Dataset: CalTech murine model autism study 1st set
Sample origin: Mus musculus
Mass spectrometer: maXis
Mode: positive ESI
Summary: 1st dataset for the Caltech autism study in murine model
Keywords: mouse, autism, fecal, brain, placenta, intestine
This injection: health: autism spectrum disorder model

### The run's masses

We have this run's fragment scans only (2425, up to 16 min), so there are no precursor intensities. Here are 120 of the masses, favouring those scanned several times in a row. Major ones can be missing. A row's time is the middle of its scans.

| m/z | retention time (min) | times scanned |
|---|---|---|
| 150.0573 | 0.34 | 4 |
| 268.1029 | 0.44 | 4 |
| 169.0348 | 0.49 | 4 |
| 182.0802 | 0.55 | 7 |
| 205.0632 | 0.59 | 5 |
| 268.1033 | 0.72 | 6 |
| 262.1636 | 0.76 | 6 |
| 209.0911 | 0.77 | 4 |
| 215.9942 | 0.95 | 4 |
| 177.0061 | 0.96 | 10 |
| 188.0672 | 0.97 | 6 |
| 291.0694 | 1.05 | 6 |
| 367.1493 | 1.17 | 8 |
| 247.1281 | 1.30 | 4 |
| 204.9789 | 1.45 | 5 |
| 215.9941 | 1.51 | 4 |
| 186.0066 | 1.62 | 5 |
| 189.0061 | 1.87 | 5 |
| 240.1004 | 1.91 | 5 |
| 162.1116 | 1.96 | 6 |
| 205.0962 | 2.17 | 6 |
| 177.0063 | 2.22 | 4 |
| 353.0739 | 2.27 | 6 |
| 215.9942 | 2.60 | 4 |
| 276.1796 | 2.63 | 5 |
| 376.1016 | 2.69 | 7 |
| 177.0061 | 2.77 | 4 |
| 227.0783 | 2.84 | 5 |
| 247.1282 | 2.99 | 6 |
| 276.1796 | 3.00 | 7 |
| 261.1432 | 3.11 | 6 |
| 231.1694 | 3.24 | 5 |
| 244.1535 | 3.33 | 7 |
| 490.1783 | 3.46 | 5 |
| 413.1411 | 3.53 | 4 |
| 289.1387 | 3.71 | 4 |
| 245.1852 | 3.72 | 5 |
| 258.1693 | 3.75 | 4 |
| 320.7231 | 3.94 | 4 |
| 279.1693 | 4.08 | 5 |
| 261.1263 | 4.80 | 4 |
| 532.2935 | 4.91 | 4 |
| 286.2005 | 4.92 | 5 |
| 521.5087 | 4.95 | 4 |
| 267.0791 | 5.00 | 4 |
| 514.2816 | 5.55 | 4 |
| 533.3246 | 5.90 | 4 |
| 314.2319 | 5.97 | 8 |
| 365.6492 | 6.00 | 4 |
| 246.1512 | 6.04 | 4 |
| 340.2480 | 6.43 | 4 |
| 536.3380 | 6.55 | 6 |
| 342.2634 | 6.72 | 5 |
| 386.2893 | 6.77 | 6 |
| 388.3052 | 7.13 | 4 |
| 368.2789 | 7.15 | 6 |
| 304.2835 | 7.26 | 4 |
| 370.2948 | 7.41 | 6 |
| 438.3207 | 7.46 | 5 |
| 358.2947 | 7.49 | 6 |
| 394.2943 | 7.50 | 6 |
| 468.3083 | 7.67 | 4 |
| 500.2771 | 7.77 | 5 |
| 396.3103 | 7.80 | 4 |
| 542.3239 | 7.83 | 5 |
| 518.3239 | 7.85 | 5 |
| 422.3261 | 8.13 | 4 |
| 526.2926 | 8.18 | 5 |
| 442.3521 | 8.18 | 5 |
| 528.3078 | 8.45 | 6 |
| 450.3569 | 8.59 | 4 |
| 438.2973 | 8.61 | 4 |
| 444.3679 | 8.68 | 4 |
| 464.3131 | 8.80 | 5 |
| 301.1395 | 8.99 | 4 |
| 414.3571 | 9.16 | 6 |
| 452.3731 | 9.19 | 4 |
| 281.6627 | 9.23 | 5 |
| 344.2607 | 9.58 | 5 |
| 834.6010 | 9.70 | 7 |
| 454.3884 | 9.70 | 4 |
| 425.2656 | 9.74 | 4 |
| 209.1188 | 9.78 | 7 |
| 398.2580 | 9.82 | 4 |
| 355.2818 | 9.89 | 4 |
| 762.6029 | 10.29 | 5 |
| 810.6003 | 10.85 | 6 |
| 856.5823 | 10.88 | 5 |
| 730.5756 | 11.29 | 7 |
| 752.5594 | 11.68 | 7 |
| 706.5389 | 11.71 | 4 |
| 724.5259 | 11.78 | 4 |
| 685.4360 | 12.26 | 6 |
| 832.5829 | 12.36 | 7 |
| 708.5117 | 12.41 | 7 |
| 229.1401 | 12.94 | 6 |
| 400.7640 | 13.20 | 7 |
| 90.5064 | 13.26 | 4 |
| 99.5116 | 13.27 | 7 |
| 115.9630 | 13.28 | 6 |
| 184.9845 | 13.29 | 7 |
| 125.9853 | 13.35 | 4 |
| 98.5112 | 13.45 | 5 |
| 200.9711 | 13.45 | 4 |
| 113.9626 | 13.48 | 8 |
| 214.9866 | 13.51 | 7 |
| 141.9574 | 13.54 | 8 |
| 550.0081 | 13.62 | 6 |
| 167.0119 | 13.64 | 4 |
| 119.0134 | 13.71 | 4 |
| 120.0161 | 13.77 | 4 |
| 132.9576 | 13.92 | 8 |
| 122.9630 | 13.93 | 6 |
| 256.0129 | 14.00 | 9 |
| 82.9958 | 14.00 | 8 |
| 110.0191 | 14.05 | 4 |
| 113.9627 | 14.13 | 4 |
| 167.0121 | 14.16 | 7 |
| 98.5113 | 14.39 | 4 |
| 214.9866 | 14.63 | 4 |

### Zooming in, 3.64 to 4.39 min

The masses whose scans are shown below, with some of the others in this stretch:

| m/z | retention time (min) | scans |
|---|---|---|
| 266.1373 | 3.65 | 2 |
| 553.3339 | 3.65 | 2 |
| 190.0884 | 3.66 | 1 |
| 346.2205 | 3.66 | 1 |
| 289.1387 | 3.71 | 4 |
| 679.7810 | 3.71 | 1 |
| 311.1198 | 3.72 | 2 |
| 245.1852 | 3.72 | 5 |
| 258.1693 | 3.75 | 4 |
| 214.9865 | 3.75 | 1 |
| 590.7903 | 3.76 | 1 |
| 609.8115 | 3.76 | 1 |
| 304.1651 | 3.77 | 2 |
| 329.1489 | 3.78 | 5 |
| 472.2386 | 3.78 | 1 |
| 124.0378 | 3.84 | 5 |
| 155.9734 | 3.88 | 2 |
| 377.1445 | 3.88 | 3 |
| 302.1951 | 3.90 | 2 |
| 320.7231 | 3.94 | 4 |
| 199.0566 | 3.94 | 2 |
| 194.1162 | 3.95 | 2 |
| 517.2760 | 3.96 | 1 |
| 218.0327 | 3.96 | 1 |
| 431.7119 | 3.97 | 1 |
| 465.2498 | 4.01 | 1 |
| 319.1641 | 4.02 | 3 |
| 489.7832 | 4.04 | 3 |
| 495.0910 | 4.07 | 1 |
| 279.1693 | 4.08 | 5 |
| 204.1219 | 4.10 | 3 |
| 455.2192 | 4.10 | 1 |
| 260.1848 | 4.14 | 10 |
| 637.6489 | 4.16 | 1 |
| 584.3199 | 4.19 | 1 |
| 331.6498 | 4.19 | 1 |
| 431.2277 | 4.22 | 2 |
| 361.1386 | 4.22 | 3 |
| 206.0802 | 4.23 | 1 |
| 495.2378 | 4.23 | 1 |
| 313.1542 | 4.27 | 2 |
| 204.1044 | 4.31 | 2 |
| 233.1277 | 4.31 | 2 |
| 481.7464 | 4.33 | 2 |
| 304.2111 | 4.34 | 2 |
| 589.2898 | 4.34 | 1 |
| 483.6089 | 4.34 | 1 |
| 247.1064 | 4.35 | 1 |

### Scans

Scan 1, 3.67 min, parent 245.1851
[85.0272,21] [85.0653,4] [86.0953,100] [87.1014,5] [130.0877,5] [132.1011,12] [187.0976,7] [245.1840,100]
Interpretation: Ion formula probably C12H25N2O3+. This scan alone may not settle the call.
Peaks: 85.0272 C4H5O2+; 86.0953 C5H12N+; 132.1011 C6H14NO2+; 245.1840 C12H25N2O3+ precursor

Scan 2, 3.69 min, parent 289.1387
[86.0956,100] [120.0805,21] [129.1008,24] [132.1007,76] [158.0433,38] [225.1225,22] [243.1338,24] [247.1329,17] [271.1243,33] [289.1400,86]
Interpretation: C12H21N2O6+; most likely C12H20N2O6 as [M+H]+. No structure assigned. Class: Carboxylic acids and derivatives.
Peaks: 86.0956 C5H12N+; 120.0805 C8H10N+; 129.1008 C6H13N2O+; 132.1007 C6H14NO2+; 158.0433 C6H8NO4+; 225.1225 C11H17N2O3+ loss of CH2O2 + H2O; 243.1338 C11H19N2O4+ loss of CH2O2; 289.1400 C12H21N2O6+ precursor

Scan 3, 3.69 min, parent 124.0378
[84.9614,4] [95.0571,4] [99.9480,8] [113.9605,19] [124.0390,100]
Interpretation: Reads as inorganic or metal-containing ion. This scan alone may not settle the call.

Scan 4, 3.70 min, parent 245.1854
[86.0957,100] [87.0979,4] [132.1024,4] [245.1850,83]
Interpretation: [M+H]+ of C12H24N2O3; a weak lead is Leucylleucine, CC(C)CC(N)C(=O)NC(CC(C)C)C(=O)O or something close to it. Class: Carboxylic acids and derivatives.
Peaks: 86.0957 C5H12N+; 245.1850 C12H25N2O3+ precursor

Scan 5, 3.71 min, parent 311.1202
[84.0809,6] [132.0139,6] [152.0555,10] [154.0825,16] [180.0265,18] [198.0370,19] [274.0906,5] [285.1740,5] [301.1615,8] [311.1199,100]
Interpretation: Elutes with scan 2, and together they fit one molecule, C12H20N2O6, as [M+H]+ there and [M+Na]+ here. That would make the ion C12H20N2NaO6+.
Peaks: 84.0809 C5H10N+; 152.0555 C4H10NO5+; 154.0825 C6H13NNaO2+; 180.0265 C6H7NNaO4+; 311.1199 C12H20N2NaO6+ precursor

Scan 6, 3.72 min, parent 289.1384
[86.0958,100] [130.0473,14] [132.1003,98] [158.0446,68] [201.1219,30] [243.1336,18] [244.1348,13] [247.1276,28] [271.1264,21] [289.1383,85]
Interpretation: C12H21N2O6+; most likely C12H20N2O6 as [M+H]+. No structure assigned. Class: Carboxylic acids and derivatives.
Peaks: 86.0958 C5H12N+; 132.1003 C6H14NO2+; 158.0446 C6H8NO4+; 201.1219 C9H17N2O3+ loss of C3H4O3; 243.1336 C11H19N2O4+ loss of CH2O2; 247.1276 C10H19N2O5+ loss of C2H2O; 271.1264 C12H19N2O5+ loss of H2O; 289.1383 C12H21N2O6+ precursor

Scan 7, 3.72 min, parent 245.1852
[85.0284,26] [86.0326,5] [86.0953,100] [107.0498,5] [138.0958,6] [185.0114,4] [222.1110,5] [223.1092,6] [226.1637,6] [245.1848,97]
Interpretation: C12H25N2O3+; most likely C12H24N2O3 as [M+H]+. No structure assigned. Class: Carboxylic acids and derivatives.
Peaks: 85.0284 C4H5O2+; 86.0953 C5H12N+; 107.0498 C7H7O+; 245.1848 C12H25N2O3+ precursor
Candidates for C12H24N2O3 [M+H]+, with the chance of each: Leucylleucine, CC(C)CC(N)C(=O)NC(CC(C)C)C(=O)O: 0.10; H-Leu-Ile-OH, CCC(C)C(NC(=O)C(N)CC(C)C)C(=O)O: 0.09; H-Ile-Leu-OH, CCC(C)C(N)C(=O)NC(CC(C)C)C(=O)O: 0.03; other: 0.78

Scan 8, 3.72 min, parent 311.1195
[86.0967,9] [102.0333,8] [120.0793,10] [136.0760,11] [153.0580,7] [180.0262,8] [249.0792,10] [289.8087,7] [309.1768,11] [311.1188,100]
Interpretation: Comes out with scan 2, and together they fit one molecule, C12H20N2O6, as [M+H]+ there and [M+Na]+ here. The ion is then C12H20N2NaO6+.
Peaks: 86.0967 C5H12N+; 102.0333 C7H4N+; 120.0793 C8H10N+; 136.0760 C8H10NO+; 180.0262 C6H7NNaO4+; 311.1188 C12H20N2NaO6+ precursor

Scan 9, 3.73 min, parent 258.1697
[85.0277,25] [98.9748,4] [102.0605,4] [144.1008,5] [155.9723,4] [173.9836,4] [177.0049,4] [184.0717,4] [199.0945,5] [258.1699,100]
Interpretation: [M+H]+ of CAR 6:1, C13H23NO4 (rule-based lipid annotation). The chain is known only by its carbons and double bonds.
Peaks: 85.0277 C4H5O2+; 144.1008 C7H14NO2+; 199.0945 C10H15O4+ loss of C3H9N; 258.1699 C13H24NO4+ precursor

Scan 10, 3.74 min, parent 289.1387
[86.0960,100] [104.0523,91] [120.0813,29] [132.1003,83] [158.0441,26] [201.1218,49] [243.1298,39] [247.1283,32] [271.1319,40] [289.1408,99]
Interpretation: C12H21N2O6+; most likely C12H20N2O6 as [M+H]+. No structure assigned.
Peaks: 86.0960 C5H12N+; 120.0813 C8H10N+; 132.1003 C6H14NO2+; 158.0441 C6H8NO4+; 201.1218 C9H17N2O3+ loss of C3H4O3; 247.1283 C10H19N2O5+ loss of C2H2O; 289.1408 C12H21N2O6+ precursor
Candidates for C12H20N2O6 [M+H]+, with the chance of each: 2-[[(2S)-2-acetamido-3-carboxypropanoyl]amino]hexanoic acid, CCCCC(NC(=O)C(CC(=O)O)NC(C)=O)C(=O)O: 0.06; CC(=O)NC(CC(=O)NC(CC(C)C)C(=O)O)C(=O)O (in silico): 0.05; other: 0.89

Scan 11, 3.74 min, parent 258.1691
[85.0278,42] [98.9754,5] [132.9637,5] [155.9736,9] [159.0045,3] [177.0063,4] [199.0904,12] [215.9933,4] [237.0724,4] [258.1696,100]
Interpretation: Composition C13H24NO4+; not identified further.
Peaks: 85.0278 C4H5O2+; 258.1696 C13H24NO4+ precursor

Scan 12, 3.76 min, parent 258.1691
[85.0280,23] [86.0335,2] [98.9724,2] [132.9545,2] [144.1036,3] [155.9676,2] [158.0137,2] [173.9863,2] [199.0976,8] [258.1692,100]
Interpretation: Composition C13H24NO4+; not identified further. Class: Fatty Acyls.
Peaks: 85.0280 C4H5O2+; 258.1692 C13H24NO4+ precursor

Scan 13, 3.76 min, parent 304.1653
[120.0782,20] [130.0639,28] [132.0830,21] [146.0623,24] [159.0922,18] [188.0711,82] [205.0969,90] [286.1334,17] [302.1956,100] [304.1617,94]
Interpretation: Ion formula probably C16H22N3O3+.

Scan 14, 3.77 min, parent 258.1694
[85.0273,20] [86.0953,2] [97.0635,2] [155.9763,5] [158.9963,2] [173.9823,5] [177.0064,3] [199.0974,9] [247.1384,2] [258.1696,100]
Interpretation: C13H24NO4+; most likely C13H23NO4 as [M+H]+. No structure assigned.

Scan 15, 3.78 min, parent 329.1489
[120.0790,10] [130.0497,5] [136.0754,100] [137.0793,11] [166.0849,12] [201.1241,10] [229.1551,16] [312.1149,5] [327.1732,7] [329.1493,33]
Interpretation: C18H21N2O4+; most likely C18H20N2O4 as [M+H]+. No structure assigned.
Peaks: 120.0790 C8H10N+; 130.0497 C5H8NO3+; 136.0754 C8H10NO+; 166.0849 C9H12NO2+; 329.1493 C18H21N2O4+ precursor
Candidates for C18H20N2O4 [M+H]+, with the chance of each: Tyr-Phe, NC(Cc1ccc(O)cc1)C(=O)NC(Cc1ccccc1)C(=O)O: 0.14; other: 0.86

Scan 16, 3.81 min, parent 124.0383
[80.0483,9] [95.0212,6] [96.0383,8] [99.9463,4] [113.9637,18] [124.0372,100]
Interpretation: Reads as inorganic or metal-containing ion. This scan alone may not settle the call.

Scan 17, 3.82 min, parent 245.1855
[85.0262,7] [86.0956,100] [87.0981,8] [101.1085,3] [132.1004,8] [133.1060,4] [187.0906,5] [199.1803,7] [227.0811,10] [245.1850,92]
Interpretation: C12H25N2O3+; most likely C12H24N2O3 as [M+H]+. No structure assigned. Class: Carboxylic acids and derivatives. This scan alone may not settle the call.
Peaks: 86.0956 C5H12N+; 132.1004 C6H14NO2+; 199.1803 C11H23N2O+ loss of CH2O2; 245.1850 C12H25N2O3+ precursor

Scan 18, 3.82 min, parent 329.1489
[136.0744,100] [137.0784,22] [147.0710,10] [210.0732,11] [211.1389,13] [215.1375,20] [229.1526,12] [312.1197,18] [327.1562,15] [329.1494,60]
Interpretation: C18H21N2O4+; most likely C18H20N2O4 as [M+H]+. No structure assigned.
Peaks: 136.0744 C8H10NO+; 210.0732 C10H12NO4+; 312.1197 C18H18NO4+ loss of NH3; 329.1494 C18H21N2O4+ precursor

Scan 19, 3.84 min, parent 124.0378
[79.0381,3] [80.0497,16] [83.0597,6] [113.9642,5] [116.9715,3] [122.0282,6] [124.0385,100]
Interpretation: Reads as inorganic or metal-containing ion. This scan alone may not settle the call.

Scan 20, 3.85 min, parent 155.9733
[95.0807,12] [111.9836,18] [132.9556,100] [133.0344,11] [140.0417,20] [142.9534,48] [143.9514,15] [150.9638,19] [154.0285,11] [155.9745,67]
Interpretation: Reads as inorganic or metal-containing ion.

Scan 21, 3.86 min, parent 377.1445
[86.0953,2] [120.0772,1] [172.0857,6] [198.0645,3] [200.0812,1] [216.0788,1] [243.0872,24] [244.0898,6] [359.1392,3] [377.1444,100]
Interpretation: [M+H]+ of C17H20N4O6; best candidate, uncertain: Riboflavin, Cc1cc2nc3c(=O)[nH]c(=O)nc-3n(CC(O)C(O)C(O)CO)c2cc1C. Class: Pteridines and derivatives.
Peaks: 86.0953 C5H12N+; 172.0857 C10H10N3+; 198.0645 C11H8N3O+; 200.0812 C11H10N3O+; 216.0788 C16H10N+; 377.1444 C17H21N4O6+ precursor
Candidates for C17H20N4O6 [M+H]+, with the chance of each: Riboflavin, Cc1cc2nc3c(=O)[nH]c(=O)nc-3n(CC(O)C(O)C(O)CO)c2cc1C: 0.68; other: 0.32

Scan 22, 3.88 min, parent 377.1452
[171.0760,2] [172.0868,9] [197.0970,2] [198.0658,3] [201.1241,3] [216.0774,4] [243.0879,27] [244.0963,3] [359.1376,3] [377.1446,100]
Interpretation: [M+H]+ of C17H20N4O6, probably Riboflavin, Cc1cc2nc3c(=O)[nH]c(=O)nc-3n(CC(O)C(O)C(O)CO)c2cc1C.
Peaks: 171.0760 C7H11N2O3+; 172.0868 C10H10N3+; 198.0658 C11H8N3O+; 244.0963 C14H14NO3+; 377.1446 C17H21N4O6+ precursor
Candidates for C17H20N4O6 [M+H]+, with the chance of each: Riboflavin, Cc1cc2nc3c(=O)[nH]c(=O)nc-3n(CC(O)C(O)C(O)CO)c2cc1C: 0.76; Cc1cc2nc(-c3nnco3)c(=O)n(CC(O)C(O)C(O)CO)c2cc1C: 0.07; Cc1cc2nc3[nH]c(=O)n(CC(O)C(O)C(O)CO)c(=O)c3nc2cc1C: 0.05; Cc1cccc2c1nc1c(=O)n(C)c(=O)nc-1n2CC(O)C(O)C(O)CO: 0.05; other: 0.07

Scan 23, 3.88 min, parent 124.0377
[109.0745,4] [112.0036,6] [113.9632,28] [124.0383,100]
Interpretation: Reads as inorganic or metal-containing ion. This scan alone may not settle the call.

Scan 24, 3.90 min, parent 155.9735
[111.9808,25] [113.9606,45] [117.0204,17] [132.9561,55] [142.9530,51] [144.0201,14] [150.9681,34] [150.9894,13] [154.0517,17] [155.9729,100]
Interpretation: Reads as inorganic or metal-containing ion.

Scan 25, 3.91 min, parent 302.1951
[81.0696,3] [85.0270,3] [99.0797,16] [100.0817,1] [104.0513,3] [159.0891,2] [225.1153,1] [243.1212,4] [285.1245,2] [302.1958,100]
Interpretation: C15H28NO5+; most likely C15H27NO5 as [M+H]+. No structure assigned.
Peaks: 81.0696 C6H9+; 85.0270 C4H5O2+; 99.0797 C6H11O+; 243.1212 C12H19O5+ loss of C3H9N; 302.1958 C15H28NO5+ precursor
Candidates for C15H27NO5 [M+H]+, with the chance of each: CC1CCCC(CC(=O)OC(CC(=O)[O-])C[N+](C)(C)C)O1 (in silico): 0.12; CCC1CCC(CC(=O)OC(CC(=O)[O-])C[N+](C)(C)C)O1 (in silico): 0.03; other: 0.85

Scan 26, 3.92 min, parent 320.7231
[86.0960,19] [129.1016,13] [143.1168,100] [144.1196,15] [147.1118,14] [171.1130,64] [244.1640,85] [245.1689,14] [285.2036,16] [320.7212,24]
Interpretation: By mass alone: 86.0960 C5H12N+.

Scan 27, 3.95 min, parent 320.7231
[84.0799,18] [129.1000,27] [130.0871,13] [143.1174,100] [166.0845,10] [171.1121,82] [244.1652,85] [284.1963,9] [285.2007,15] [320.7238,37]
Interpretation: By mass alone: 84.0799 C5H10N+.

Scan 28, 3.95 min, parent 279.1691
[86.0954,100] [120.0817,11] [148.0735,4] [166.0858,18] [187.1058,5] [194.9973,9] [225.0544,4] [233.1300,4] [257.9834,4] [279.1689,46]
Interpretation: C15H23N2O3+; most likely C15H22N2O3 as [M+H]+. No structure assigned. Class: Carboxylic acids and derivatives.
Peaks: 86.0954 C5H12N+; 166.0858 C9H12NO2+; 187.1058 C8H15N2O3+ loss of C7H8; 279.1689 C15H23N2O3+ precursor
Candidates for C15H22N2O3 [M+H]+, with the chance of each: H-Leu-Phe-OH, CC(C)CC(N)C(=O)NC(Cc1ccccc1)C(=O)O: 0.09; tolycaine, CCN(CC)CC(=O)Nc1c(C)cccc1C(=O)OC: 0.03; H-Ile-Phe, CCC(C)C(N)C(=O)NC(Cc1ccccc1)C(=O)O: 0.03; other: 0.85

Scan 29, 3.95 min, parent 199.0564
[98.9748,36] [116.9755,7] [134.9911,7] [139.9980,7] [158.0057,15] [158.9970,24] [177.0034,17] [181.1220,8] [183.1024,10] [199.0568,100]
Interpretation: Ion formula probably C7H12NaO5+. Another ion of the same compound would help confirm this. Some main peaks are unassigned, so the spectrum may be mixed.

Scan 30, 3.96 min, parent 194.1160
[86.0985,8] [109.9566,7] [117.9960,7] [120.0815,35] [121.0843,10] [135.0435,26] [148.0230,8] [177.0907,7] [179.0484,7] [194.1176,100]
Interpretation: Composition C11H16NO2+; not identified further. This scan alone may not settle the call.

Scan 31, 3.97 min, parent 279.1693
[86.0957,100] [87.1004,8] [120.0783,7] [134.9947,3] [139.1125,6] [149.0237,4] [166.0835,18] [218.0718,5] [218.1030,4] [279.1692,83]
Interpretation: C15H23N2O3+; most likely C15H22N2O3 as [M+H]+. No structure assigned. This scan alone may not settle the call.
Peaks: 86.0957 C5H12N+; 279.1692 C15H23N2O3+ precursor
Candidates for C15H22N2O3 [M+H]+, with the chance of each: H-Leu-Phe-OH, CC(C)CC(N)C(=O)NC(Cc1ccccc1)C(=O)O: 0.13; H-Ile-Phe, CCC(C)C(N)C(=O)NC(Cc1ccccc1)C(=O)O: 0.03; other: 0.84

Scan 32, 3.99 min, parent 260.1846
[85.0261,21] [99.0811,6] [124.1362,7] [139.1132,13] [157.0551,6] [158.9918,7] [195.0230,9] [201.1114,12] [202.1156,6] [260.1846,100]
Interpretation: Composition C13H26NO4+; not identified further. This scan alone may not settle the call.

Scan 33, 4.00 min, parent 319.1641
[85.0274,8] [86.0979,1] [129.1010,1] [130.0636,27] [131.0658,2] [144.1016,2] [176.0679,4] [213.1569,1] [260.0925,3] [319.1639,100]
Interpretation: [M+H]+ of C17H22N2O4; best candidate, uncertain: C[N+](C)(C)CC(CC(=O)[O-])OC(=O)Cc1c[nH]c2ccccc12.
Peaks: 85.0274 C4H5O2+; 130.0636 C9H8N+; 144.1016 C7H14NO2+; 260.0925 C14H14NO4+ loss of C3H9N; 319.1639 C17H23N2O4+ precursor
Candidates for C17H22N2O4 [M+H]+, with the chance of each: C[N+](C)(C)CC(CC(=O)[O-])OC(=O)Cc1c[nH]c2ccccc12: 0.60; other: 0.40

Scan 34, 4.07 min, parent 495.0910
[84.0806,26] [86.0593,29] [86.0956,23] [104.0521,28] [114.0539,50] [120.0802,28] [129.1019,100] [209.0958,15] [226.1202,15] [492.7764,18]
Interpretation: By mass alone: 120.0802 C8H10N+, 86.0956 C5H12N+, 86.0593 C4H8NO+, 84.0806 C5H10N+.

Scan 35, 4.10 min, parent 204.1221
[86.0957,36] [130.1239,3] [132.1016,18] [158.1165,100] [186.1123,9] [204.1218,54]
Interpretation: Composition C9H18NO4+; not identified further.
Peaks: 86.0957 C5H12N+; 132.1016 C6H14NO2+ loss of C3H4O2; 158.1165 C8H16NO2+ loss of CH2O2; 186.1123 C9H16NO3+ loss of H2O; 204.1218 C9H18NO4+ precursor

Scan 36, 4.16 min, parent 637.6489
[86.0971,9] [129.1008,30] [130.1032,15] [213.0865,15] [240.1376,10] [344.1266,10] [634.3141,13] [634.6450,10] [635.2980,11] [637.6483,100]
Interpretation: By mass alone: 86.0971 C5H12N+.

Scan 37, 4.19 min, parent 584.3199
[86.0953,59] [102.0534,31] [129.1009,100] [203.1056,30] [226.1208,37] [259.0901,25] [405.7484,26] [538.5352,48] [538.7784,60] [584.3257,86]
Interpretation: By mass alone: 102.0534 C4H8NO2+, 86.0953 C5H12N+.

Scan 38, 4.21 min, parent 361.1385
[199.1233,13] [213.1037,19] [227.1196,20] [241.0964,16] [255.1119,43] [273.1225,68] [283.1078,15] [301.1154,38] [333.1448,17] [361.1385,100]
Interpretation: C18H21N2O6+; most likely C18H20N2O6 as [M+H]+. No structure assigned.
Peaks: 199.1233 C13H15N2+; 241.0964 C14H13N2O2+; 255.1119 C15H15N2O2+; 273.1225 C15H17N2O3+ loss of C3H4O3; 283.1078 C16H15N2O3+ loss of C2H6O3; 301.1154 C16H17N2O4+ loss of C2H4O2; 333.1448 C17H21N2O5+ loss of CO; 361.1385 C18H21N2O6+ precursor
Candidates for C18H20N2O6 [M+H]+, with the chance of each: CC1=C(CCC(=O)O)C(=Cc2[nH]c(C=O)c(C)c2CCC(=O)O)NC1=O (in silico): 0.09; Cc1c(-c2[nH]c(C=O)c(CCC(=O)O)c2C)[nH]c(C=O)c1CCC(=O)O (in silico): 0.03; Cc1c(C=O)[nH]c(-c2[nH]c(C=O)c(C)c2CCC(=O)O)c1CCC(=O)O (in silico): 0.03; other: 0.85

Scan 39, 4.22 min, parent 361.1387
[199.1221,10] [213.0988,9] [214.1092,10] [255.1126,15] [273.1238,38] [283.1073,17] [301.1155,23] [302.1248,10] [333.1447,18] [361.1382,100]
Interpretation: C18H21N2O6+; most likely C18H20N2O6 as [M+H]+. No structure assigned.
Peaks: 199.1221 C13H15N2+; 255.1126 C15H15N2O2+; 273.1238 C15H17N2O3+ loss of C3H4O3; 283.1073 C16H15N2O3+ loss of C2H6O3; 301.1155 C16H17N2O4+ loss of C2H4O2; 333.1447 C17H21N2O5+ loss of CO; 361.1382 C18H21N2O6+ precursor
Candidates for C18H20N2O6 [M+H]+, with the chance of each: CC1=C(CCC(=O)O)C(=Cc2[nH]c(C=O)c(C)c2CCC(=O)O)NC1=O (in silico): 0.09; Cc1c(-c2[nH]c(C=O)c(CCC(=O)O)c2C)[nH]c(C=O)c1CCC(=O)O (in silico): 0.03; Cc1c(C=O)[nH]c(-c2[nH]c(C=O)c(C)c2CCC(=O)O)c1CCC(=O)O (in silico): 0.03; other: 0.85

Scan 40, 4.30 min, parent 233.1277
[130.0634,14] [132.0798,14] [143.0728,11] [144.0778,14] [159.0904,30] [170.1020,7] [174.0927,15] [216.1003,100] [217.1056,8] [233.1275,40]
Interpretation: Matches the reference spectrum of Tryptophan ethyl ester. Formula C13H16N2O2, ion [M+H]+, structure CCOC(=O)C(N)Cc1c[nH]c2ccccc12.
Peaks: 130.0634 C9H8N+ indolylmethyl (quinolinium); 132.0798 C9H10N+ (piece *Cc1c[nH]c2ccccc12); 159.0904 C10H11N2+ tryptophan immonium; 216.1003 C13H14NO2+ loss of NH3; 233.1275 C13H17N2O2+ precursor

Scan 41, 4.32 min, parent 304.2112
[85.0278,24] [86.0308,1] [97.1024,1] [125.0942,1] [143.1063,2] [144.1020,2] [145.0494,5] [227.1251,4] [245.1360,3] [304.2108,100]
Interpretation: Fragments are those of a acylcarnitine. Mass fits CAR 8:0;O, C15H29NO5, as [M+H]+. Only the carbons, unsaturation and extra oxygens of the chain are known.
Peaks: 85.0278 C4H5O2+; 125.0942 C8H13O+; 143.1063 C8H15O2+; 144.1020 C7H14NO2+; 145.0494 C6H9O4+; 227.1251 C12H19O4+; 245.1360 C12H21O5+ loss of C3H9N; 304.2108 C15H30NO5+ precursor

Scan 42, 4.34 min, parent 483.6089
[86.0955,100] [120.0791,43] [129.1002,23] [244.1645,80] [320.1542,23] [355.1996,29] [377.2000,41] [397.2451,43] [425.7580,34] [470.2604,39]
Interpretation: By mass alone: 86.0955 C5H12N+.

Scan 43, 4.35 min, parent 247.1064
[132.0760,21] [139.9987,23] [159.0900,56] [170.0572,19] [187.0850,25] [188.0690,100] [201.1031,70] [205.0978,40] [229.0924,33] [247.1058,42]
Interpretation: [M+H]+ of C13H14N2O3; best candidate, uncertain: N-Acetyltryptophan, CC(=O)NC(Cc1c[nH]c2ccccc12)C(=O)O.

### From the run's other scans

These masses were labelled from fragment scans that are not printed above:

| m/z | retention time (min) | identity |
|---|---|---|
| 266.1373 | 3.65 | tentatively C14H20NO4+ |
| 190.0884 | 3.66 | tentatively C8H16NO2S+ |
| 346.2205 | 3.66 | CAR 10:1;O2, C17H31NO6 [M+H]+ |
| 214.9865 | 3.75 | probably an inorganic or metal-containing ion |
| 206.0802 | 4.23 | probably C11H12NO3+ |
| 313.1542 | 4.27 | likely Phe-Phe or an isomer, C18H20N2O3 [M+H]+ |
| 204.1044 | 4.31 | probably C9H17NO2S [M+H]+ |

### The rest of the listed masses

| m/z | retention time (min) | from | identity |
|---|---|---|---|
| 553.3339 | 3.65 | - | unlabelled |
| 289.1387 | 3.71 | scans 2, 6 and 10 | probably C12H20N2O6 [M+H]+ |
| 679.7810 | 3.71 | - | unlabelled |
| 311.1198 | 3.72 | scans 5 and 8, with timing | probably [M+Na]+ of the molecule that gives 289.1387 (C12H20N2O6) |
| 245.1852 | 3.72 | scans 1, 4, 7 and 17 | tentatively Leucylleucine or an isomer, C12H24N2O3 [M+H]+ |
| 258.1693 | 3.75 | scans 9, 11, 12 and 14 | CAR 6:1, C13H23NO4 [M+H]+ |
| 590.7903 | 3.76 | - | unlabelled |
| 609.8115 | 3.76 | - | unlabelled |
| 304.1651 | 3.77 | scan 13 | tentatively C16H22N3O3+ |
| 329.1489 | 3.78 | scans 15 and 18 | probably C18H20N2O4 [M+H]+ |
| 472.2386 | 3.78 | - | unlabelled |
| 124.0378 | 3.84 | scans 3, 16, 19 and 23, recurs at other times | probably an inorganic or metal-containing ion (perhaps background, or a peak's tail) |
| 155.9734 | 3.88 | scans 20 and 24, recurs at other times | probably an inorganic or metal-containing ion (perhaps background, or a peak's tail) |
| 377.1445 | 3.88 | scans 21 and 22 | likely Riboflavin, C17H20N4O6 [M+H]+ |
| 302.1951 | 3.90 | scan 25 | probably C15H27NO5 [M+H]+ |
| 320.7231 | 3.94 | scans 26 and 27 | unlabelled |
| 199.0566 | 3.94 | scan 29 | tentatively C7H12NaO5+ (the spectrum may be mixed) |
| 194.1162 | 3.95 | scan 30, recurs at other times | probably C11H16NO2+ (perhaps background, or a peak's tail) |
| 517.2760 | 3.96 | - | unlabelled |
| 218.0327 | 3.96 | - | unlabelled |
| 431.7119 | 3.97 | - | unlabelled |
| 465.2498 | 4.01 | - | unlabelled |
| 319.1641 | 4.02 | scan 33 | tentatively C[N+](C)(C)CC(CC(=O)[O-])OC(=O)Cc1c[nH]c2ccccc12, C17H22N2O4 [M+H]+ |
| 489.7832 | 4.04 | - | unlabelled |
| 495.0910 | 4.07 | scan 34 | unlabelled |
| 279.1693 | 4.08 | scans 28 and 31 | probably C15H22N2O3 [M+H]+ |
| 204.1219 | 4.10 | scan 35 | C9H18NO4+ |
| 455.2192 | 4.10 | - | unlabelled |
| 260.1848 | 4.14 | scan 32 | probably C13H26NO4+ |
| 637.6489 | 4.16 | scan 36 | unlabelled |
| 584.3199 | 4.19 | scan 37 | unlabelled |
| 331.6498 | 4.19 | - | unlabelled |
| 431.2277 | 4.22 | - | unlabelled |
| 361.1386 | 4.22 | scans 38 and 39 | probably C18H20N2O6 [M+H]+ |
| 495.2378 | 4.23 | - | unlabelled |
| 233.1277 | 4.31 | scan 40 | putatively Tryptophan ethyl ester, C13H16N2O2 [M+H]+ |
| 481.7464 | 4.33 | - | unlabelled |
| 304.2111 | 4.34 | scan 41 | CAR 8:0;O, C15H29NO5 [M+H]+ |
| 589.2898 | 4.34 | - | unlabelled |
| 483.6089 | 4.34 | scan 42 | unlabelled |
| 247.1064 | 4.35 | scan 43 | tentatively N-Acetyltryptophan, C13H14N2O3 [M+H]+ |

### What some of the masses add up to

- At 3.71 min, 2 masses probably come from one molecule, C12H20N2O6: 289.1387 [M+H]+ and 311.1198 [M+Na]+.